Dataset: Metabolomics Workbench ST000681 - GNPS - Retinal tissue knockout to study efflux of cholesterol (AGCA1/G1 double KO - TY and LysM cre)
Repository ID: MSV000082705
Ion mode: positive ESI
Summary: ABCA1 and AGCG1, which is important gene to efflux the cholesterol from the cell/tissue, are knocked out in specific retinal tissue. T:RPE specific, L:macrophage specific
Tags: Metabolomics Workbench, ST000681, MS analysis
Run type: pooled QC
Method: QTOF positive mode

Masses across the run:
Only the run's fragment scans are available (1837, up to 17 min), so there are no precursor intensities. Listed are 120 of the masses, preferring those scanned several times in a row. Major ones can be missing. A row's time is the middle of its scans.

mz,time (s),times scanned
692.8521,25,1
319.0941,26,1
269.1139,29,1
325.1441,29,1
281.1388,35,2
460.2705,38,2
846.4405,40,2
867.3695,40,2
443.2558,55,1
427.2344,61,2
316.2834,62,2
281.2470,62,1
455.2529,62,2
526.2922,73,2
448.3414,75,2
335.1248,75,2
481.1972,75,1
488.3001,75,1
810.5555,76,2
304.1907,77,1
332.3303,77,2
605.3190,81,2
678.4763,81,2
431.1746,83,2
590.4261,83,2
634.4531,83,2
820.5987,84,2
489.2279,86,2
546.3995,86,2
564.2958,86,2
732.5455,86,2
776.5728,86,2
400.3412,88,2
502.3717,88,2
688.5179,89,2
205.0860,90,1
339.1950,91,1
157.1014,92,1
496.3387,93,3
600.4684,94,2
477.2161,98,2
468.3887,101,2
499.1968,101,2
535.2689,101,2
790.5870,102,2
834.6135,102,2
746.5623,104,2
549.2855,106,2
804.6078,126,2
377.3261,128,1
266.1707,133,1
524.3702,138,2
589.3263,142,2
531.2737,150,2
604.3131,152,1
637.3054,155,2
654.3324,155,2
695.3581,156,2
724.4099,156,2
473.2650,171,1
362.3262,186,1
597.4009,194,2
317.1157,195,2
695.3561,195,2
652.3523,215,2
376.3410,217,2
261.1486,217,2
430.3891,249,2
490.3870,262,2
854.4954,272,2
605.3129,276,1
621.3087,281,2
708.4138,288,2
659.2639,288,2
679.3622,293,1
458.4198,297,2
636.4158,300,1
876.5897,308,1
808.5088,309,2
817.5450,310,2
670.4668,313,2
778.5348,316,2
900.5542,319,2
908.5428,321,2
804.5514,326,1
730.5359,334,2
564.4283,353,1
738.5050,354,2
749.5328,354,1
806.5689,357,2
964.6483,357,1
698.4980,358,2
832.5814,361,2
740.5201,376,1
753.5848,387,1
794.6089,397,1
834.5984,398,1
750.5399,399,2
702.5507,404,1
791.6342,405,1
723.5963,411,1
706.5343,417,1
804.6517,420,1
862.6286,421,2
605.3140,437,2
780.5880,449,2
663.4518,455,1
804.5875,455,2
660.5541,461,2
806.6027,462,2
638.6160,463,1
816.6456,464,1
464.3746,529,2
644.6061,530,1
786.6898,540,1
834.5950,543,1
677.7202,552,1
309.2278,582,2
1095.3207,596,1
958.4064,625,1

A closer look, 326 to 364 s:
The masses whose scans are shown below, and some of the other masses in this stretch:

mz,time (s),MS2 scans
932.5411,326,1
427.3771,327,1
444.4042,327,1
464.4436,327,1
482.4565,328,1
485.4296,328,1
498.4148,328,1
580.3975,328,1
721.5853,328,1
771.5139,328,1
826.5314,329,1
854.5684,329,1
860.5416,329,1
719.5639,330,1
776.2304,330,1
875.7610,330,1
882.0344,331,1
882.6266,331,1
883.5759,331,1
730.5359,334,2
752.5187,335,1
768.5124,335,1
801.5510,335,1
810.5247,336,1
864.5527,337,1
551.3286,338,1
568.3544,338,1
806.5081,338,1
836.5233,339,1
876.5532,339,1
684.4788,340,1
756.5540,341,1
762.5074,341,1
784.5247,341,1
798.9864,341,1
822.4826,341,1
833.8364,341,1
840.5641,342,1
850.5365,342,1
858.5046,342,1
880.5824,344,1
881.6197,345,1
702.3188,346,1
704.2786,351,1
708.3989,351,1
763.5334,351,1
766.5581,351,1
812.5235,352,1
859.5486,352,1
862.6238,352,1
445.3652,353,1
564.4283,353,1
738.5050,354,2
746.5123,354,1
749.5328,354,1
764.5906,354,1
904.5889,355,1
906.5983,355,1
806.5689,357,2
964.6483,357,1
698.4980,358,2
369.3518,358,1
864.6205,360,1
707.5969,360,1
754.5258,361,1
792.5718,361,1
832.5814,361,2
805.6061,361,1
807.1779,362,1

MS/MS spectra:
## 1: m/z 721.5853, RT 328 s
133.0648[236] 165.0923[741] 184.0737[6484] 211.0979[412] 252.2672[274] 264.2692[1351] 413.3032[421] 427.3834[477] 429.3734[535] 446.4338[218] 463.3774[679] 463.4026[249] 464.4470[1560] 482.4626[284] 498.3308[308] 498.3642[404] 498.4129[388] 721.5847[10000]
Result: A weak lead: SM 34:0;O3, C39H81N2O7P, [M+H]+.
Annotated peaks:
- 721.5847: C39H82N2O7P+ precursor
- 464.4470: C30H58NO2+
- 413.3032: C20H46O6P+
- 264.2692: C18H34N+
- 211.0979: C11H15O4+
- 184.0737: C5H15NO4P+
- 165.0923: C10H13O2+

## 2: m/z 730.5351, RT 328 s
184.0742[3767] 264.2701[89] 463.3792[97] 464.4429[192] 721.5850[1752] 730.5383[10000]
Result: Fragments are those of a phosphatidylcholine. Mass fits PC 32:2, C40H76NO8P, as [M+H]+.
Annotated peaks:
- 730.5383: C40H77NO8P+ precursor
- 184.0742: C5H15NO4P+

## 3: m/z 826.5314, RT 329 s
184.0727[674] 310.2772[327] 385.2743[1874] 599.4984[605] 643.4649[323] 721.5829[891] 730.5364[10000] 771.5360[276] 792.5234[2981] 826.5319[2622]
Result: Ion formula probably C46H78NNaO8P+. This ion alone may not settle the call.

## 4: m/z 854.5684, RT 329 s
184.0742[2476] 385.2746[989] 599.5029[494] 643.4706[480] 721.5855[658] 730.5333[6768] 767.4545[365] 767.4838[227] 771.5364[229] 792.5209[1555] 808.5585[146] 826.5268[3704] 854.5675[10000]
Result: Ion formula probably C50H81NO8P+.
Annotated peaks:
- 854.5675: C50H81NO8P+ precursor
- 730.5333: C47H73NO3P+
- 599.5029: C39H67O4+
- 385.2746: C25H37O3+
- 184.0742: C5H15NO4P+

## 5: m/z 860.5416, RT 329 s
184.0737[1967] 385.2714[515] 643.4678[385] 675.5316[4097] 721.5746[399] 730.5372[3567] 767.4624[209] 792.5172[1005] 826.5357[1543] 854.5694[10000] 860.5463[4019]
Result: Level 3: PS 42:8 | C48H78NO10P | [M+H]+.
Annotated peaks:
- 860.5463: C48H79NO10P+ precursor
- 792.5172: C44H75NO9P+ loss of C4H4O
- 385.2714: C18H42O6P+

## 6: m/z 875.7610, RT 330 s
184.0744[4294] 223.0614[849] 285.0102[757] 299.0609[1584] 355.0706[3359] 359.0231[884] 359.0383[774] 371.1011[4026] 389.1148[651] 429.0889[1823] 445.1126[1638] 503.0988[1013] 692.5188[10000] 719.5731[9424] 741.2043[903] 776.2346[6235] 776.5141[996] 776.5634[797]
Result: Ion formula probably C50H104N2O7P+. A better scan would help confirm this.

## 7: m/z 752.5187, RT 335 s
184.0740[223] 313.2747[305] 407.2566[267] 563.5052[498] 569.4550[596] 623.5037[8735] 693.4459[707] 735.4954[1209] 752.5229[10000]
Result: Appears at about the same time as scan 2, and the two masses fit one molecule, C40H76NO8P, as [M+H]+ there and [M+Na]+ here. Going by this scan only: [M+NH4]+ of C42H71O8P; probably CCC=CCC=CCC=CCC=CCC=CCC=CCCC(=O)OC(COC(=O)CCCCCCCCCCCCCCC)COP(=O)(O)OC or a near isomer.
Annotated peaks:
- 752.5229: C42H75NO8P+ precursor
- 735.4954: C42H72O8P+ loss of NH3
- 563.5052: C36H67O4+

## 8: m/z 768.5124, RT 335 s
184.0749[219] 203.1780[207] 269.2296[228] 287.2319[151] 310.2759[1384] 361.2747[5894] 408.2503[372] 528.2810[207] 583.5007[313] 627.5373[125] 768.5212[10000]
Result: A weak lead: PS O-36:5, C42H74NO9P, [M+H]+.
Annotated peaks:
- 768.5212: C42H75NO9P+ precursor
- 408.2503: C19H39NO6P+
- 361.2747: C23H37O3+
- 310.2759: C19H36NO2+

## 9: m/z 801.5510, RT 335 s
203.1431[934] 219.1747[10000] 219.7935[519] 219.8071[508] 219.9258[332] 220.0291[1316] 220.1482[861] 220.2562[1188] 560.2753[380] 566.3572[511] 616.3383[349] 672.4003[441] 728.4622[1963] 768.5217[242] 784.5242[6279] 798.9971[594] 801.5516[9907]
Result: [M+NH4]+ of C48H69N3O6; best candidate, uncertain: Irganox 3114, CC(C)(C)c1cc(Cn2c(=O)n(Cc3cc(C(C)(C)C)c(O)c(C(C)(C)C)c3)c(=O)n(Cc3cc(C(C)(C)C)c(O)c(C(C)(C)C)c3)c2=O)cc(C(C)(C)C)c1O. Class: Benzene and substituted derivatives.
Annotated peaks:
- 801.5516: C48H73N4O6+ precursor
- 784.5242: C48H70N3O6+ loss of NH3
- 728.4622: C44H62N3O6+ loss of C4H11N
- 672.4003: C40H54N3O6+
- 566.3572: C33H48N3O5+
- 219.1747: C15H23O+
- 203.1431: C14H19O+
Chance of each structure for C48H69N3O6 [M+NH4]+:
- 0.66 Irganox 3114, CC(C)(C)c1cc(Cn2c(=O)n(Cc3cc(C(C)(C)C)c(O)c(C(C)(C)C)c3)c(=O)n(Cc3cc(C(C)(C)C)c(O)c(C(C)(C)C)c3)c2=O)cc(C(C)(C)C)c1O
- 0.34 something else

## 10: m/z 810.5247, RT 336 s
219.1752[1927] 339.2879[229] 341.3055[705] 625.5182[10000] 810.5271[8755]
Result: Lipid: PS 38:5 (C44H76NO10P, [M+H]+).
Annotated peaks:
- 810.5271: C44H77NO10P+ precursor
- 341.3055: C21H41O3+
- 219.1752: C15H23O+

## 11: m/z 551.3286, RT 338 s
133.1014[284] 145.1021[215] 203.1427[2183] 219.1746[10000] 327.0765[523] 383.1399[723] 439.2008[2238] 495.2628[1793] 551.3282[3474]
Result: Likely formula C34H47O4P ([M+H]+, ion C34H48O4P+). Class: Organic phosphoric acids and derivatives. A better scan would help confirm this.
Annotated peaks:
- 551.3282: C34H48O4P+ precursor
- 383.1399: C22H24O4P+
- 219.1746: C15H23O+
- 203.1427: C14H19O+
Chance of each structure for C34H47O4P [M+H]+:
- 0.44 bis(2,4-ditert-butylphenyl) phenyl phosphate, CC(C)(C)c1ccc(OP(=O)(Oc2ccccc2)Oc2ccc(C(C)(C)C)cc2C(C)(C)C)c(C(C)(C)C)c1
- 0.56 something else

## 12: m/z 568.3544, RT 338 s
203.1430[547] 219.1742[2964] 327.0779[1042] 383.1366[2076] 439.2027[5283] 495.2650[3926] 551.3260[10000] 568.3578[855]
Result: Appears at about the same time as scan 11, and together they fit one molecule, C34H47O4P, as [M+H]+ there and [M+NH4]+ here. That would make the ion C34H51NO4P+.
Annotated peaks:
- 568.3578: C34H51NO4P+ precursor
- 495.2650: C30H40O4P+ loss of C4H11N
- 439.2027: C26H32O4P+
- 327.0779: C18H16O4P+
- 219.1742: C15H23O+
- 203.1430: C14H19O+
Chance of each structure for C34H47O4P [M+NH4]+:
- 0.22 bis(2,4-ditert-butylphenyl) phenyl phosphate, CC(C)(C)c1ccc(OP(=O)(Oc2ccccc2)Oc2ccc(C(C)(C)C)cc2C(C)(C)C)c(C(C)(C)C)c1
- 0.12 CC(C)(C)c1ccc(OP(=O)(Oc2ccc(C(C)(C)C)cc2)Oc2ccc(C(C)(C)C)cc2C(C)(C)C)cc1 (in silico)
- 0.66 something else

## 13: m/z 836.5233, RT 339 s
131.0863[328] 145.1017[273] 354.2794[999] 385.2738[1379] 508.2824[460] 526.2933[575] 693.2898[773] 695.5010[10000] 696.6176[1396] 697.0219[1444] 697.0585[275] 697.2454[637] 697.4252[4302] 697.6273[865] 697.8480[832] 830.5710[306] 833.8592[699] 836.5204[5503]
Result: Level 3: PE 44:12 | C49H74NO8P | [M+H]+.
Annotated peaks:
- 836.5204: C49H75NO8P+ precursor
- 697.4252: C41H62O7P+
- 508.2824: C27H43NO6P+

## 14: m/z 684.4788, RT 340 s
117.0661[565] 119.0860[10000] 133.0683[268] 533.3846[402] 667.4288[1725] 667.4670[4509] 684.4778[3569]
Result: By mass alone: 119.0860 C9H11+, 117.0661 C4H9N2O2+. No formula scored well. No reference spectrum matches.

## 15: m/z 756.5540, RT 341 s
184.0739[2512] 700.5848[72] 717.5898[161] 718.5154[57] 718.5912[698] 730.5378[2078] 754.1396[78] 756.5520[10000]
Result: [M+H]+ of PC 34:3, C42H78NO8P (rule-based lipid annotation).
Annotated peaks:
- 756.5520: C42H79NO8P+ precursor
- 730.5378: C40H77NO8P+ loss of C2H2
- 184.0739: C5H15NO4P+

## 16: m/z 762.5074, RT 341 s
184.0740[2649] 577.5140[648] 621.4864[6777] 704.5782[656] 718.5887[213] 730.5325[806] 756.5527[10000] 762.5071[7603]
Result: Ion formula probably C43H73NO8P+.

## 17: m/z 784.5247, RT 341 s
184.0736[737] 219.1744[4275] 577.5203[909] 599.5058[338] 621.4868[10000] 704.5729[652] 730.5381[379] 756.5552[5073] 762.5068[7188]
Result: Ion formula probably C48H70N3O6+. This ion alone may not settle the call.

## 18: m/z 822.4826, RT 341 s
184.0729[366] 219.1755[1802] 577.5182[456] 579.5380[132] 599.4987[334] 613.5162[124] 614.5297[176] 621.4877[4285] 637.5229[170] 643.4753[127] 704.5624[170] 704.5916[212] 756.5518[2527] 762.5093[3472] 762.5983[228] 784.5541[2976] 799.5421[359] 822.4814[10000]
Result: Ion formula probably C48H69KN3O6+. This ion alone may not settle the call.

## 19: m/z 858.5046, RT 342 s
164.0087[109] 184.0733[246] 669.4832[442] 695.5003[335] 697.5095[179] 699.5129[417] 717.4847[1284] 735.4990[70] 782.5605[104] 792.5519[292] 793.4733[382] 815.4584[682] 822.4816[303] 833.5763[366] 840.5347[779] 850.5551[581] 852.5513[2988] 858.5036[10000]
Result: Elutes with scan 13, and the two masses fit one molecule, C49H74NO8P, as [M+H]+ there and [M+Na]+ here. The ion is then C49H74NNaO8P+.

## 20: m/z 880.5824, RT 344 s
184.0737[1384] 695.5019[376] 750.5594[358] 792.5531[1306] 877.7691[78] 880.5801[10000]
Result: PC 44:11, C52H82NO8P, [M+H]+; phosphatidylcholine by its class-specific fragments.
Annotated peaks:
- 880.5801: C52H83NO8P+ precursor
- 750.5594: C47H77NO4P+
- 184.0737: C5H15NO4P+

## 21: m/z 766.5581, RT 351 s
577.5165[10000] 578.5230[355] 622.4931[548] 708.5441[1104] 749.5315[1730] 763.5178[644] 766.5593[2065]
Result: Lipid: PG 34:1 (C40H77O10P, [M+NH4]+).
Annotated peaks:
- 766.5593: C40H81NO10P+ precursor
- 749.5315: C40H78O10P+ loss of NH3

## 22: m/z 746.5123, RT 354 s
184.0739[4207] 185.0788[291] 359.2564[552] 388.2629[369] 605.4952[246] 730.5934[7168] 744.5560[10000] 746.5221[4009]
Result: Ion formula probably C43H73NO7P+. A better scan would help confirm this. Some main peaks are unassigned, so the spectrum may be mixed.

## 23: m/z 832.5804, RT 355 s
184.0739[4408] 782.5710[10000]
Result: Likely formula C48H82NO8P ([M+H]+, ion C48H83NO8P+). Class: Glycerophospholipids.
Annotated peaks:
- 782.5710: C44H81NO8P+ loss of C4H2
- 184.0739: C5H15NO4P+

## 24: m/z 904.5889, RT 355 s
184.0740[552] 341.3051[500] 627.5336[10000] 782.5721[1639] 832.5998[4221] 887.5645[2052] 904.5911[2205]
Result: PI 38:4, C47H83O13P, [M+NH4]+; phosphatidylinositol by its class-specific fragments.
Annotated peaks:
- 904.5911: C47H87NO13P+ precursor
- 887.5645: C47H84O13P+ loss of NH3
- 782.5721: C44H81NO8P+
- 627.5336: C41H71O4+
- 341.3051: C21H41O3+

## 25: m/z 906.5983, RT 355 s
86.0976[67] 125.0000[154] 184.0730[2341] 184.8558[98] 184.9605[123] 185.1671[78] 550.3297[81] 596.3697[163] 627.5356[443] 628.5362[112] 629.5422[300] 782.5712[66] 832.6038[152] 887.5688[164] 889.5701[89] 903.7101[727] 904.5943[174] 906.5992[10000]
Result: Lipid: PC 46:12 (C54H84NO8P, [M+H]+).
Annotated peaks:
- 832.6038: C52H83NO5P+ loss of C2H2O3
- 627.5356: C41H71O4+
- 596.3697: C32H55NO7P+
- 184.0730: C5H15NO4P+
- 125.0000: C2H6O4P+

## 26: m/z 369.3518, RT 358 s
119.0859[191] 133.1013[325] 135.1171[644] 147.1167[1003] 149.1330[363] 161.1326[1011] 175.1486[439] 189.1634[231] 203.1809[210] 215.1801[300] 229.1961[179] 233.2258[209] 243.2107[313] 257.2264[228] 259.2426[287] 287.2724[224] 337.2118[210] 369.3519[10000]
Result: Ion formula C27H45+; adduct and structure open. Class: Steroids and steroid derivatives.
Annotated peaks:
- 369.3519: C27H45+ precursor
- 287.2724: C21H35+ loss of C6H10
- 259.2426: C19H31+
- 257.2264: C19H29+
- 243.2107: C18H27+
- 233.2258: C17H29+
- 229.1961: C17H25+
- 215.1801: C16H23+
- 203.1809: C15H23+
- 189.1634: C14H21+
- 175.1486: C13H19+
- 161.1326: C12H17+
- 149.1330: C11H17+
- 147.1167: C11H15+
- 135.1171: C10H15+
- 133.1013: C10H13+
- 119.0859: C9H11+

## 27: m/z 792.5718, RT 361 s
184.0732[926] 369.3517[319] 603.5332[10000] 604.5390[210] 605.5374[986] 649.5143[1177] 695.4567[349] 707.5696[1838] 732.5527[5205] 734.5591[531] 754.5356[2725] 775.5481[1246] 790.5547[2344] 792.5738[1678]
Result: Ion formula C42H83NO10P+; adduct and structure open. Class: Glycerophospholipids.
Annotated peaks:
- 792.5738: C42H83NO10P+ precursor
- 775.5481: C42H80O10P+ loss of NH3
- 732.5527: C40H79NO8P+ loss of C2H4O2
- 603.5332: C39H71O4+
- 184.0732: C5H15NO4P+

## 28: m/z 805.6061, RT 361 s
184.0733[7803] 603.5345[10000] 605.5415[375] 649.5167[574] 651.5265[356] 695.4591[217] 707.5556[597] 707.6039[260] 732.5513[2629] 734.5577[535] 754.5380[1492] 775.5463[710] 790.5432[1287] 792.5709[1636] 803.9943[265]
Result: Ion formula probably C43H86N2O9P+.
Annotated peaks:
- 732.5513: C40H79NO8P+ loss of C3H7NO
- 649.5167: C36H74O7P+
- 184.0733: C5H15NO4P+

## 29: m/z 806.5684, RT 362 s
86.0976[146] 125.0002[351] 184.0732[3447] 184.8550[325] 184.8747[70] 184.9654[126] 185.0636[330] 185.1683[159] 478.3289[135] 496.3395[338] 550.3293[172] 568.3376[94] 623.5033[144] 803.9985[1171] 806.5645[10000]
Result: phosphatidylcholine; PC 38:6; C46H80NO8P; [M+H]+.
Annotated peaks:
- 806.5645: C46H81NO8P+ precursor
- 550.3293: C30H49NO6P+
- 496.3395: C24H51NO7P+
- 184.0732: C5H15NO4P+
- 125.0002: C2H6O4P+

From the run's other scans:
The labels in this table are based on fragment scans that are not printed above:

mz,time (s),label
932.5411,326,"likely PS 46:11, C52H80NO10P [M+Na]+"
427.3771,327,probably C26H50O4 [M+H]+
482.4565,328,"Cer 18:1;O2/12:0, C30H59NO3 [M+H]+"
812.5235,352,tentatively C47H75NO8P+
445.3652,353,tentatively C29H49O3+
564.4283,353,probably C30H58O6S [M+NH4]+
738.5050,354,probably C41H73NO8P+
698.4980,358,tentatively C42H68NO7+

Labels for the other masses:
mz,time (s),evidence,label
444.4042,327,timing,probably [M+NH4]+ of the molecule that gives 427.3771 (C26H50O4)
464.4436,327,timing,probably [M+H-H2O]+ of the molecule that gives 482.4565 (Cer 18:1;O2/12:0)
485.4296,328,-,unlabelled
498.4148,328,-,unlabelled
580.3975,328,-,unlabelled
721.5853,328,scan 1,"tentatively SM 34:0;O3, C39H81N2O7P [M+H]+"
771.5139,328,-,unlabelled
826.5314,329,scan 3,tentatively C46H78NNaO8P+
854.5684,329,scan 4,tentatively C50H81NO8P+
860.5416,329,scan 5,"PS 42:8, C48H78NO10P [M+H]+"
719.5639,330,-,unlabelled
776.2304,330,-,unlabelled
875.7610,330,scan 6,tentatively C50H104N2O7P+
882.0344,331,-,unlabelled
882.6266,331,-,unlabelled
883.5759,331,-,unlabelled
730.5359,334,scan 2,"PC 32:2, C40H76NO8P [M+H]+"
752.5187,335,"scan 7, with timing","likely CCC=CCC=CCC=CCC=CCC=CCC=CCCC(=O)OC(COC(=O)CCCCCCCCCCCCCCC)COP(=O)(O)OC or an isomer, C42H71O8P [M+NH4]+, though it may just be [M+Na]+ of the molecule that gives 730.5359 (PC 32:2)"
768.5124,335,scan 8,"tentatively PS O-36:5, C42H74NO9P [M+H]+"
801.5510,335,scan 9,"tentatively Irganox 3114, C48H69N3O6 [M+NH4]+, usually a lab contaminant"
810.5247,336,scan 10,"PS 38:5, C44H76NO10P [M+H]+"
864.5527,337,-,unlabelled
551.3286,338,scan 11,probably C34H47O4P [M+H]+
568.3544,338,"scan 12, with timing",probably [M+NH4]+ of the molecule that gives 551.3286 (C34H47O4P)
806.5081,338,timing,"probably [M+Na]+ of the molecule that gives 801.5510 (tentatively Irganox 3114), usually a lab contaminant"
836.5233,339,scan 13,"PE 44:12, C49H74NO8P [M+H]+"
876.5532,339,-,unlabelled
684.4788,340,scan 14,unlabelled
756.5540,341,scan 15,"PC 34:3, C42H78NO8P [M+H]+"
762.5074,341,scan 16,tentatively C43H73NO8P+
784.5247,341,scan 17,tentatively C48H70N3O6+
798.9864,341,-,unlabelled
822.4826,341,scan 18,tentatively C48H69KN3O6+
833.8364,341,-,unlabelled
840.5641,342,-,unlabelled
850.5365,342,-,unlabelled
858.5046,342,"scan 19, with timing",probably [M+Na]+ of the molecule that gives 836.5233 (PE 44:12)
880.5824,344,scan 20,"PC 44:11, C52H82NO8P [M+H]+"
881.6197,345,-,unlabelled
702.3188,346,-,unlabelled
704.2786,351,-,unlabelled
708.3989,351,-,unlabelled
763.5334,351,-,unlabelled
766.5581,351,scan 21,"PG 34:1 or its isomer BMP, C40H77O10P [M+NH4]+"
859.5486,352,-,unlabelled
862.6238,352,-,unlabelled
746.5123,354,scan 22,tentatively C43H73NO7P+ (the spectrum may be mixed)
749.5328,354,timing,probably [M+H]+ of the molecule that gives 766.5581 (PG 34:1 or its isomer BMP)
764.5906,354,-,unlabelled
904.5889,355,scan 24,"PI 38:4, C47H83O13P [M+NH4]+"
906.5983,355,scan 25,"PC 46:12, C54H84NO8P [M+H]+"
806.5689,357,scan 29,"PC 38:6, C46H80NO8P [M+H]+"
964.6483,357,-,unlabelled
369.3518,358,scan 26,C27H45+
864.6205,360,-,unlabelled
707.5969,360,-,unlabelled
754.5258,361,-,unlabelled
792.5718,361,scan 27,C42H83NO10P+
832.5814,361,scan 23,probably C48H82NO8P [M+H]+
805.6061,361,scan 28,tentatively C43H86N2O9P+
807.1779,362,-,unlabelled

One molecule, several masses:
- At 327 s, 2 masses probably come from one molecule, C26H50O4: 427.3771 [M+H]+ and 444.4042 [M+NH4]+.
- At 328 s, 2 masses probably come from one molecule, Cer 18:1;O2/12:0 (C30H59NO3): 482.4565 [M+H]+ and 464.4436 [M+H-H2O]+.
- At 335 s, 2 masses probably come from one molecule, tentatively Irganox 3114 (C48H69N3O6), usually a lab contaminant: 801.5510 [M+NH4]+ and 806.5081 [M+Na]+.
- At 338 s, 2 masses probably come from one molecule, C34H47O4P: 551.3286 [M+H]+ and 568.3544 [M+NH4]+.
- At 339 s, 2 masses probably come from one molecule, PE 44:12 (C49H74NO8P): 836.5233 [M+H]+ and 858.5046 [M+Na]+.
- At 351 s, 2 masses probably come from one molecule, PG 34:1 or its isomer BMP (C40H77O10P): 766.5581 [M+NH4]+ and 749.5328 [M+H]+.